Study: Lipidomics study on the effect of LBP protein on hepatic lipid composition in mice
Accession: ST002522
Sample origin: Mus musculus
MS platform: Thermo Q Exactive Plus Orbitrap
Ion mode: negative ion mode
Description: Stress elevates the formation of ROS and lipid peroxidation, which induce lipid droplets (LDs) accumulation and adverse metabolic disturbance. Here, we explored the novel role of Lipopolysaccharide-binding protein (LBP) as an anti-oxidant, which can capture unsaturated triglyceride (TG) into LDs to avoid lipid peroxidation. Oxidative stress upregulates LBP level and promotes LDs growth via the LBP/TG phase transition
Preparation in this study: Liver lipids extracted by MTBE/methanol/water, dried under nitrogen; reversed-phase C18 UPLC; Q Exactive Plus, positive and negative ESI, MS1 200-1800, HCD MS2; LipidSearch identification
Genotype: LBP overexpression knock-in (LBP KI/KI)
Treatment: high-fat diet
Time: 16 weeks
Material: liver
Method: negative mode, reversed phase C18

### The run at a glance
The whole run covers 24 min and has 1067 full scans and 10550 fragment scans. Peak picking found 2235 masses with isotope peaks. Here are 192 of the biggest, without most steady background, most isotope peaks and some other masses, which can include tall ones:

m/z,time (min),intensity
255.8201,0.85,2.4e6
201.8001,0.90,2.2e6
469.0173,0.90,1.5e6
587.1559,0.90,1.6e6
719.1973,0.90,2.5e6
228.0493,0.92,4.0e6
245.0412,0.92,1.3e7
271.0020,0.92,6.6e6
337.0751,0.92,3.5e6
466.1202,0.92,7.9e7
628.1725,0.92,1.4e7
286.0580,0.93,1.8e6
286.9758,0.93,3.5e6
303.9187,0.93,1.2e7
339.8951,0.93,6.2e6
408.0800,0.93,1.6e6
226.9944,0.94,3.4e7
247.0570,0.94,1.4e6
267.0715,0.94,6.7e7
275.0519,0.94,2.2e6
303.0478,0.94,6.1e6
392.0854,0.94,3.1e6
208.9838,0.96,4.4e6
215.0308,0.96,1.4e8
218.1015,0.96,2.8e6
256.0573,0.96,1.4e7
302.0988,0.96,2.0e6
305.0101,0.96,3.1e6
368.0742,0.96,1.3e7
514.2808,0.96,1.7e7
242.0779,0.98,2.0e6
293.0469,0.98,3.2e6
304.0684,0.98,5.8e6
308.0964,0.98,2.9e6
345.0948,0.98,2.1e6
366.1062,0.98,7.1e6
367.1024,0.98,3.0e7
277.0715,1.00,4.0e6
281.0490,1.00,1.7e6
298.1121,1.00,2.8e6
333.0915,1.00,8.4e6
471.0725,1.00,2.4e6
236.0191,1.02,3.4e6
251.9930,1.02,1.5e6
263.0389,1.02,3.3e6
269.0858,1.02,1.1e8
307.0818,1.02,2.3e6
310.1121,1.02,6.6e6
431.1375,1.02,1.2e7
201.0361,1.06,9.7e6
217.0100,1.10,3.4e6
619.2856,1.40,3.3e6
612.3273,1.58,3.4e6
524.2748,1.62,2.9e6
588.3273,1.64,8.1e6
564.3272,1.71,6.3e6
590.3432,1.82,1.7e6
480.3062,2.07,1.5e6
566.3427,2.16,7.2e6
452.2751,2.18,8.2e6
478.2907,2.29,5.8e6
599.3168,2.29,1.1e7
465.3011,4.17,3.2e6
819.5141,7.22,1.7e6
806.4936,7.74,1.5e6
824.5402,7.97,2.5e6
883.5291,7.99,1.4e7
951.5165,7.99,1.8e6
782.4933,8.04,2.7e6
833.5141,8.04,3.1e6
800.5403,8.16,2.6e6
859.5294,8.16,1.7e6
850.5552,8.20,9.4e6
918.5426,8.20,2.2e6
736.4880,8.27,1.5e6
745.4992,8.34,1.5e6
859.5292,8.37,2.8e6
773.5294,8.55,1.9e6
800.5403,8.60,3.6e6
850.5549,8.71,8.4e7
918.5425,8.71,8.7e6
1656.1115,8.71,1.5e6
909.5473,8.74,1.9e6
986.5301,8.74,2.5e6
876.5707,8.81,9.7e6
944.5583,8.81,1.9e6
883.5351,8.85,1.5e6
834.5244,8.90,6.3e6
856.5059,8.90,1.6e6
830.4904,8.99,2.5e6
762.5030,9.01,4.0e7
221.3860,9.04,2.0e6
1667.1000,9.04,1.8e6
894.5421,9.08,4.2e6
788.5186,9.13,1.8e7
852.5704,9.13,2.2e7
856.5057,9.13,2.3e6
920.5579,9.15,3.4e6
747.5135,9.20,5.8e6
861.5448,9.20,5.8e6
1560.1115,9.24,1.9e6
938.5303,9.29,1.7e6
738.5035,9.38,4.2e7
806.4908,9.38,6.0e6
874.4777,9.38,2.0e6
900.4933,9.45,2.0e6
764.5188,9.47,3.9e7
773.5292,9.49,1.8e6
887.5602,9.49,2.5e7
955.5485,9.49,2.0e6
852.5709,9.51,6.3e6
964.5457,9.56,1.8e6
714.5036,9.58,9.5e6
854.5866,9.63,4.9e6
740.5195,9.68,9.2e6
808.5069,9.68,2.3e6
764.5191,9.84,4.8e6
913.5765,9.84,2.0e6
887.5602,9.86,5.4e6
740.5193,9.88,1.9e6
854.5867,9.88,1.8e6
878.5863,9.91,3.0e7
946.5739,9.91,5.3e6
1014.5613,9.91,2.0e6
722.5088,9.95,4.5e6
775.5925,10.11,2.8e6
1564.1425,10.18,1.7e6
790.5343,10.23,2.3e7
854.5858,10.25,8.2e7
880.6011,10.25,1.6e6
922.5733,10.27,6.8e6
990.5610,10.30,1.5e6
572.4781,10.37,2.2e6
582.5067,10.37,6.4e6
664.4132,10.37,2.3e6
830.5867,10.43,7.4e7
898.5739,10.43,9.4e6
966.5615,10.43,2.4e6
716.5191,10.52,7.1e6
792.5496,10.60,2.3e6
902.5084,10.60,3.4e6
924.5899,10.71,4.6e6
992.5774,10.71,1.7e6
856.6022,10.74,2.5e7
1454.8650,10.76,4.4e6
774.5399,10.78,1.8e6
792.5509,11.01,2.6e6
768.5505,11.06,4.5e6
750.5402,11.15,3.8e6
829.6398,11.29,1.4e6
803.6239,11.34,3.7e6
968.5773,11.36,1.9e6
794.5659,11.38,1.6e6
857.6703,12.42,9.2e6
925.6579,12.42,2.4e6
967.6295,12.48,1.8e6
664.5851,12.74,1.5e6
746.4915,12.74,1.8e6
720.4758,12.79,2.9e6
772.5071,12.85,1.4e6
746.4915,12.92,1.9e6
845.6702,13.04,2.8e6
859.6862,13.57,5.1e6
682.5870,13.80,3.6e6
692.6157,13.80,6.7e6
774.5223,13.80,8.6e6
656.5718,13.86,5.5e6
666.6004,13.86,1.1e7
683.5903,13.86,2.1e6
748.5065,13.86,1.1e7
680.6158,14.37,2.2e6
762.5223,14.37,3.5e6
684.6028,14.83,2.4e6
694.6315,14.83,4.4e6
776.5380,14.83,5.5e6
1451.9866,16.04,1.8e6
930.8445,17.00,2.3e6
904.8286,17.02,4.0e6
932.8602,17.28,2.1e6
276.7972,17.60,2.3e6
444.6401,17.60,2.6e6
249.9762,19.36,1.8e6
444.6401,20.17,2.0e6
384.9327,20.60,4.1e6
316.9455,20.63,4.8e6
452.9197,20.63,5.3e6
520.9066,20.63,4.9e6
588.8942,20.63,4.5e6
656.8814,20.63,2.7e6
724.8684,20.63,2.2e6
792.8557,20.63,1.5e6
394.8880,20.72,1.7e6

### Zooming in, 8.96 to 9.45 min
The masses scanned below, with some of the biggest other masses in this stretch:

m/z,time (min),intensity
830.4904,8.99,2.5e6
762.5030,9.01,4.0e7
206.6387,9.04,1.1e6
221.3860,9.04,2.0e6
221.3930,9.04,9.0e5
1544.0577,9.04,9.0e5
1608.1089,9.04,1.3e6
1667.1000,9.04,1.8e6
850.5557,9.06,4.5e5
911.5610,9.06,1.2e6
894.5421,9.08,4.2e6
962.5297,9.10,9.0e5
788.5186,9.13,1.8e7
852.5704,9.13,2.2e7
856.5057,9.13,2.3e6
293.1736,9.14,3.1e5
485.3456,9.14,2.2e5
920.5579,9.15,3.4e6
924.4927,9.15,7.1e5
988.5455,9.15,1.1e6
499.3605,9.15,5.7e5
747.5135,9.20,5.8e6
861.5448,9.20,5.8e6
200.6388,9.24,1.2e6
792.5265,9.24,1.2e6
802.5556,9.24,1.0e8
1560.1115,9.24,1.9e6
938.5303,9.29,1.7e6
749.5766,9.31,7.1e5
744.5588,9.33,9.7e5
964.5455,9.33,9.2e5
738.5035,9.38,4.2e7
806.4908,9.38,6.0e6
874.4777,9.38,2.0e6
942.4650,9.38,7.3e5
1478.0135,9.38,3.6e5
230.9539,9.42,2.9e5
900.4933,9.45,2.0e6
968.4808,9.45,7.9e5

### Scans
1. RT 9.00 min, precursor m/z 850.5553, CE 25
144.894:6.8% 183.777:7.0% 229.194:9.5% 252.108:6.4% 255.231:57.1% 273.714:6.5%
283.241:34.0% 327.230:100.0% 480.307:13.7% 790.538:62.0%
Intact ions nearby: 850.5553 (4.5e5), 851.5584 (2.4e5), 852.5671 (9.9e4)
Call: PC 16:0_22:6, C46H80NO8P, [M+HCOO]-; phosphatidylcholine by its class-specific fragments.
Peak assignments: 327.230: C22H31O2-; 283.241: C21H31-; 255.231: C16H31O2-; 229.194: C17H25-

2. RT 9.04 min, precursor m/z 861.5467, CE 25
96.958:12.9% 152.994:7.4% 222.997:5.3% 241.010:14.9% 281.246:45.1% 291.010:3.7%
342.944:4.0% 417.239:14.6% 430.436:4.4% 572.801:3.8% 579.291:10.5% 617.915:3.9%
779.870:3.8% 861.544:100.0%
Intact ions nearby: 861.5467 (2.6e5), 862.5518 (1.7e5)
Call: Level 3: PI 18:1_18:1 | C45H83O13P | [M-H]-. Chain lengths come from the fragments; sn-positions and double-bond positions are open.
Peak assignments: 861.544: C45H82O13P- precursor; 579.291: C27H48O11P-; 417.239: C21H38O6P-; 291.010: C6H12O11P-; 281.246: C18H33O2-; 241.010: C6H10O8P-; 152.994: C3H6O5P-

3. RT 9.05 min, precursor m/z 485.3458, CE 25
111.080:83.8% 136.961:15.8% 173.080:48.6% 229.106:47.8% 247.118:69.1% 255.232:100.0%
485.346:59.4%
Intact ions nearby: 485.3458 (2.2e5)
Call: The ion is C27H49O7-. Estimated probability 0.99. Class: Glycerolipids.
Peak assignments: 485.346: C27H49O7- precursor; 255.232: C16H31O2-; 247.118: C11H19O6-; 229.106: C11H17O5-; 173.080: C8H13O4-; 111.080: C7H11O-

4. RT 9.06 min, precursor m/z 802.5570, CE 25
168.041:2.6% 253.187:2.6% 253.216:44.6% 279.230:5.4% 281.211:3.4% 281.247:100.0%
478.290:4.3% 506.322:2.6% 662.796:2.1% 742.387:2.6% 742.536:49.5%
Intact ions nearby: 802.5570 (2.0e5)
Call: The fragments point to phosphatidylcholine: PC 16:1_18:1, C42H80NO8P, [M+HCOO]-.
Peak assignments: 742.536: C41H77NO8P- loss of C2H4O2; 478.290: C23H45NO7P-; 281.247: C18H33O2-; 279.230: C18H31O2-; 253.216: C16H29O2-

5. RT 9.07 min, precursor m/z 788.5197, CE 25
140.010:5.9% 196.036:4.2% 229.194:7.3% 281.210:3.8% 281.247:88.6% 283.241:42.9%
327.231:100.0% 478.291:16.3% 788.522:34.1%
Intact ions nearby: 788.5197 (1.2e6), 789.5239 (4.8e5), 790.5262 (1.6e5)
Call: [M-H]- of PE 18:1_22:6, C45H76NO8P (rule-based lipid annotation).
Peak assignments: 788.522: C45H75NO8P- precursor; 478.291: C23H45NO7P-; 327.231: C22H31O2-; 283.241: C21H31-; 281.247: C18H33O2-; 229.194: C17H25-; 196.036: C5H11NO5P-; 140.010: C2H7NO4P-

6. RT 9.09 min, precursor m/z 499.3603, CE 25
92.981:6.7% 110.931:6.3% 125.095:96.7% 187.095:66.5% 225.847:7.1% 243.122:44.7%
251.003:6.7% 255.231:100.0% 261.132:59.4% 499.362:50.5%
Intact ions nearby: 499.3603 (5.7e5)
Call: The ion is C28H51O7-. Estimated probability 1.00.
Peak assignments: 499.362: C28H51O7- precursor; 261.132: C12H21O6-; 255.231: C16H31O2-; 243.122: C12H19O5-; 187.095: C9H15O4-

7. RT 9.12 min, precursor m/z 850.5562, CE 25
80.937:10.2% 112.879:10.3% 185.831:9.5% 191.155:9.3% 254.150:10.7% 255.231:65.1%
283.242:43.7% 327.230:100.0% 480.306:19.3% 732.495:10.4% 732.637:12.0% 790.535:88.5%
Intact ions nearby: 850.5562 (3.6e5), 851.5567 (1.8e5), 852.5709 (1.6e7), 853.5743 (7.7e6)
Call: The fragments point to phosphatidylcholine: PC 16:0_22:6, C46H80NO8P, [M+HCOO]-.
Peak assignments: 790.535: C45H77NO8P- loss of C2H4O2; 480.306: C23H47NO7P-; 327.230: C22H31O2-; 283.242: C21H31-; 255.231: C16H31O2-; 254.150: C10H25NO4P-

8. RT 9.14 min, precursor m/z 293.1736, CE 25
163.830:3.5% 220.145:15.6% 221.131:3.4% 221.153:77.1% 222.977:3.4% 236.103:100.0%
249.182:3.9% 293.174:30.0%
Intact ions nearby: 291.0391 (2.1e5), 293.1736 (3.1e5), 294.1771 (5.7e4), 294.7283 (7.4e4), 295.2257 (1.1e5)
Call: Ion C17H25O4-, likely [M-H]- of C17H26O4; structure open. Estimated probability 0.98.
Chance of each structure for C17H26O4 [M-H]-: CC(C)(C)C1=CC(O)(CCC(=O)O)C=C(C(C)(C)C)C1=O 0.37; CCOC(=O)C1=CC(O)(C(C)(C)C)C(=O)C(C(C)(C)C)=C1 0.04; (3,5-ditert-butyl-4-hydroxyphenyl) 3-hydroxypropanoate, CC(C)(C)c1cc(OC(=O)CCO)cc(C(C)(C)C)c1O 0.04; something else 0.55
Peak assignments: 293.174: C17H25O4- precursor; 236.103: C13H16O4-•; 221.153: C14H21O2- loss of C3H4O2; 220.145: C14H20O2-•

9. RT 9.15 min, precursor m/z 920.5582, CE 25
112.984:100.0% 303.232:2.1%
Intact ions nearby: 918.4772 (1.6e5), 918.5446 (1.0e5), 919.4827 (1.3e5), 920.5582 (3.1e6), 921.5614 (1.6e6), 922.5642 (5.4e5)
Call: Ion formula probably C48H84NNaO12P-. This ion alone may not settle the call. Estimated probability 0.87.
Peak assignments: 112.984: C2H2NaO4-

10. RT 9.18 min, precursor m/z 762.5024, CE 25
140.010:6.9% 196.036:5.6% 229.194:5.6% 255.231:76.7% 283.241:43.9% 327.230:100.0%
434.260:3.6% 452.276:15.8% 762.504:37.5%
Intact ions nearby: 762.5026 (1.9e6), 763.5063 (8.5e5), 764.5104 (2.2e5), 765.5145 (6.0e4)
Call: PE 16:0_22:6, C43H74NO8P, [M-H]-; phosphatidylethanolamine by its class-specific fragments. Chain lengths come from the fragments; sn-positions and double-bond positions are open.
Peak assignments: 762.504: C43H73NO8P- precursor; 327.230: C22H31O2-; 283.241: C21H31-; 255.231: C16H31O2-; 229.194: C17H25-; 196.036: C5H11NO5P-; 140.010: C2H7NO4P-

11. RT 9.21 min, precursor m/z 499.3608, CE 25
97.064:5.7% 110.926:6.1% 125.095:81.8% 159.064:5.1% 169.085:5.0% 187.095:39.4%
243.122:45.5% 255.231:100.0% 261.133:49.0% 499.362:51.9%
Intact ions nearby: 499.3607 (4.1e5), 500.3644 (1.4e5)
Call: The ion is C28H51O7-. Estimated probability 1.00. Class: Glycerolipids.
Peak assignments: 499.362: C28H51O7- precursor; 261.133: C12H21O6-; 255.231: C16H31O2-; 243.122: C12H19O5-; 187.095: C9H15O4-; 169.085: C9H13O3-; 159.064: C7H11O4-; 125.095: C8H13O-

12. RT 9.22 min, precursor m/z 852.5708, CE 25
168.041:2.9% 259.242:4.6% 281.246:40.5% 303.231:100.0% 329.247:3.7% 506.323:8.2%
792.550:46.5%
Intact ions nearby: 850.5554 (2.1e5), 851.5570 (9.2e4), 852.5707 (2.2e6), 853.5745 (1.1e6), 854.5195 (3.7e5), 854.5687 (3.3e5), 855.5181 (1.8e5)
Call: The fragments point to phosphatidylcholine: PC 18:1_20:4, C46H82NO8P, [M+HCOO]-.
Peak assignments: 792.550: C45H79NO8P- loss of C2H4O2; 303.231: C20H31O2-; 281.246: C18H33O2-; 259.242: C19H31-

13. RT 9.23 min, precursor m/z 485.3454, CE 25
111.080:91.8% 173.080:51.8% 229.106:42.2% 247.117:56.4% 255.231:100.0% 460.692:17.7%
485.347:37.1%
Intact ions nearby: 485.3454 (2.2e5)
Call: The ion is C27H49O7-. Estimated probability 0.99. Class: Glycerolipids.
Peak assignments: 485.347: C27H49O7- precursor; 255.231: C16H31O2-; 247.117: C11H19O6-; 229.106: C11H17O5-; 173.080: C8H13O4-; 111.080: C7H11O-

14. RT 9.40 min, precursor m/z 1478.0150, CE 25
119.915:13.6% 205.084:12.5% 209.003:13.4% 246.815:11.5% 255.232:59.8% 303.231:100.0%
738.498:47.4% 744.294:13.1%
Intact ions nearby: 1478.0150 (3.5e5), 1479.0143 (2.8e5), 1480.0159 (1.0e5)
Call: [2M-H]- of PE 36:4, C41H74NO8P. This ion alone may not settle the call. Estimated probability 0.93.
Peak assignments: 303.231: C20H31O2-; 255.232: C16H31O2-

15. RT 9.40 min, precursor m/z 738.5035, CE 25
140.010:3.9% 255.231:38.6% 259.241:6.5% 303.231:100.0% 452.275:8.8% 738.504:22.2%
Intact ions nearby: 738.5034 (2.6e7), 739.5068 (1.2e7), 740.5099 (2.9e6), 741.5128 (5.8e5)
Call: Comes out with scan 14, and the two masses fit one molecule, C41H74NO8P, as [2M-H]- there and [M-H]- here. The fragments point to phosphatidylethanolamine: PE 16:0_20:4, C41H74NO8P, [M-H]-.
Peak assignments: 738.504: C41H73NO8P- precursor; 452.275: C21H43NO7P-; 303.231: C20H31O2-; 259.241: C19H31-; 255.231: C16H31O2-

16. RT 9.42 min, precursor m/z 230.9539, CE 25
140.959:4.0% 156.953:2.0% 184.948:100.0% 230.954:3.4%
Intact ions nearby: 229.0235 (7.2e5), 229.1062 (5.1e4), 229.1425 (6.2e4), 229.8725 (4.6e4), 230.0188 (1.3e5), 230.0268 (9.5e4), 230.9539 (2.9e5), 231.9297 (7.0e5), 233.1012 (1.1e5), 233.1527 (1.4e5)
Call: Reads as inorganic or metal-containing ion. Estimated probability 0.80.

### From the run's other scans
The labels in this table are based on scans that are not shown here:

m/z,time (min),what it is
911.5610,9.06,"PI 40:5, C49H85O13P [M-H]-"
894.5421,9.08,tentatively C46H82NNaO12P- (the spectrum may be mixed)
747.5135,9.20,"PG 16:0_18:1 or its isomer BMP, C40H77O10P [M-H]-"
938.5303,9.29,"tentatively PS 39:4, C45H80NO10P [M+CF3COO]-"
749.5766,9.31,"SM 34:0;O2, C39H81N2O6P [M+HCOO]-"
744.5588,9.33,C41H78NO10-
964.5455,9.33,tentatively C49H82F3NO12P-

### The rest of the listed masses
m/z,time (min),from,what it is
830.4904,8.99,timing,probably [M-H+HCOONa]- of the molecule that gives 762.5030 (PE 16:0_22:6)
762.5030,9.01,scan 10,"PE 16:0_22:6, C43H74NO8P [M-H]-"
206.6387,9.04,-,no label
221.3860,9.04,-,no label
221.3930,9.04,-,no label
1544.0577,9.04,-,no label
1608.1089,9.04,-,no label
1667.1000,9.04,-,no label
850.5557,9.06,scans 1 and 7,"PC 16:0_22:6, C46H80NO8P [M+HCOO]-"
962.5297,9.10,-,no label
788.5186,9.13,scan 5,"PE 18:1_22:6, C45H76NO8P [M-H]-"
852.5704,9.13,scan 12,"PC 18:1_20:4, C46H82NO8P [M+HCOO]-"
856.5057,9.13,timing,probably [M-H+HCOONa]- of the molecule that gives 788.5186 (PE 18:1_22:6)
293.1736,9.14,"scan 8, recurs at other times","probably C17H26O4 [M-H]- (perhaps background, or a peak's tail)"
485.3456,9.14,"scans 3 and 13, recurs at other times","C27H49O7- (perhaps background, or a peak's tail)"
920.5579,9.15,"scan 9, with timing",probably [M+HCOO+HCOONa]- of the molecule that gives 852.5704 (PC 18:1_20:4)
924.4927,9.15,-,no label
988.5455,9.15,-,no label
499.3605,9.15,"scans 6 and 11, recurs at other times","C28H51O7- (perhaps background, or a peak's tail)"
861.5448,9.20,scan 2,"PI 18:1_18:1, C45H83O13P [M-H]-"
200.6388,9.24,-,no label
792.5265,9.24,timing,probably [M+Cl]- of the molecule that gives 802.5556 (PC 16:1_18:1)
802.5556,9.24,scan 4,"PC 16:1_18:1, C42H80NO8P [M+HCOO]-"
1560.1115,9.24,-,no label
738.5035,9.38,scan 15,"PE 16:0_20:4, C41H74NO8P [M-H]-"
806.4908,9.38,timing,probably [M-H+HCOONa]- of the molecule that gives 738.5035 (PE 16:0_20:4)
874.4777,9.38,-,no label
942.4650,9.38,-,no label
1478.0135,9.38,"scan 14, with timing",probably [2M-H]- of the molecule that gives 738.5035 (PE 16:0_20:4)
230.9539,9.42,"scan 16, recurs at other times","probably an inorganic or metal-containing ion (perhaps background, or a peak's tail)"
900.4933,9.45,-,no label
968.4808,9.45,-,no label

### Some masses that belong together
- At 9.01 min, 2 masses probably come from one molecule, PE 16:0_22:6 (C43H74NO8P): 762.5030 [M-H]- and 830.4904 [M-H+HCOONa]-.
- At 9.13 min, 2 masses probably come from one molecule, PC 18:1_20:4 (C46H82NO8P): 852.5704 [M+HCOO]- and 920.5579 [M+HCOO+HCOONa]-.
- At 9.13 min, 2 masses probably come from one molecule, PE 18:1_22:6 (C45H76NO8P): 788.5186 [M-H]- and 856.5057 [M-H+HCOONa]-.
- At 9.24 min, 2 masses probably come from one molecule, PC 16:1_18:1 (C42H80NO8P): 802.5556 [M+HCOO]- and 792.5265 [M+Cl]-.
- At 9.38 min, 3 masses probably come from one molecule, PE 16:0_20:4 (C41H74NO8P): 738.5035 [M-H]-, 806.4908 [M-H+HCOONa]- and 1478.0135 [2M-H]-.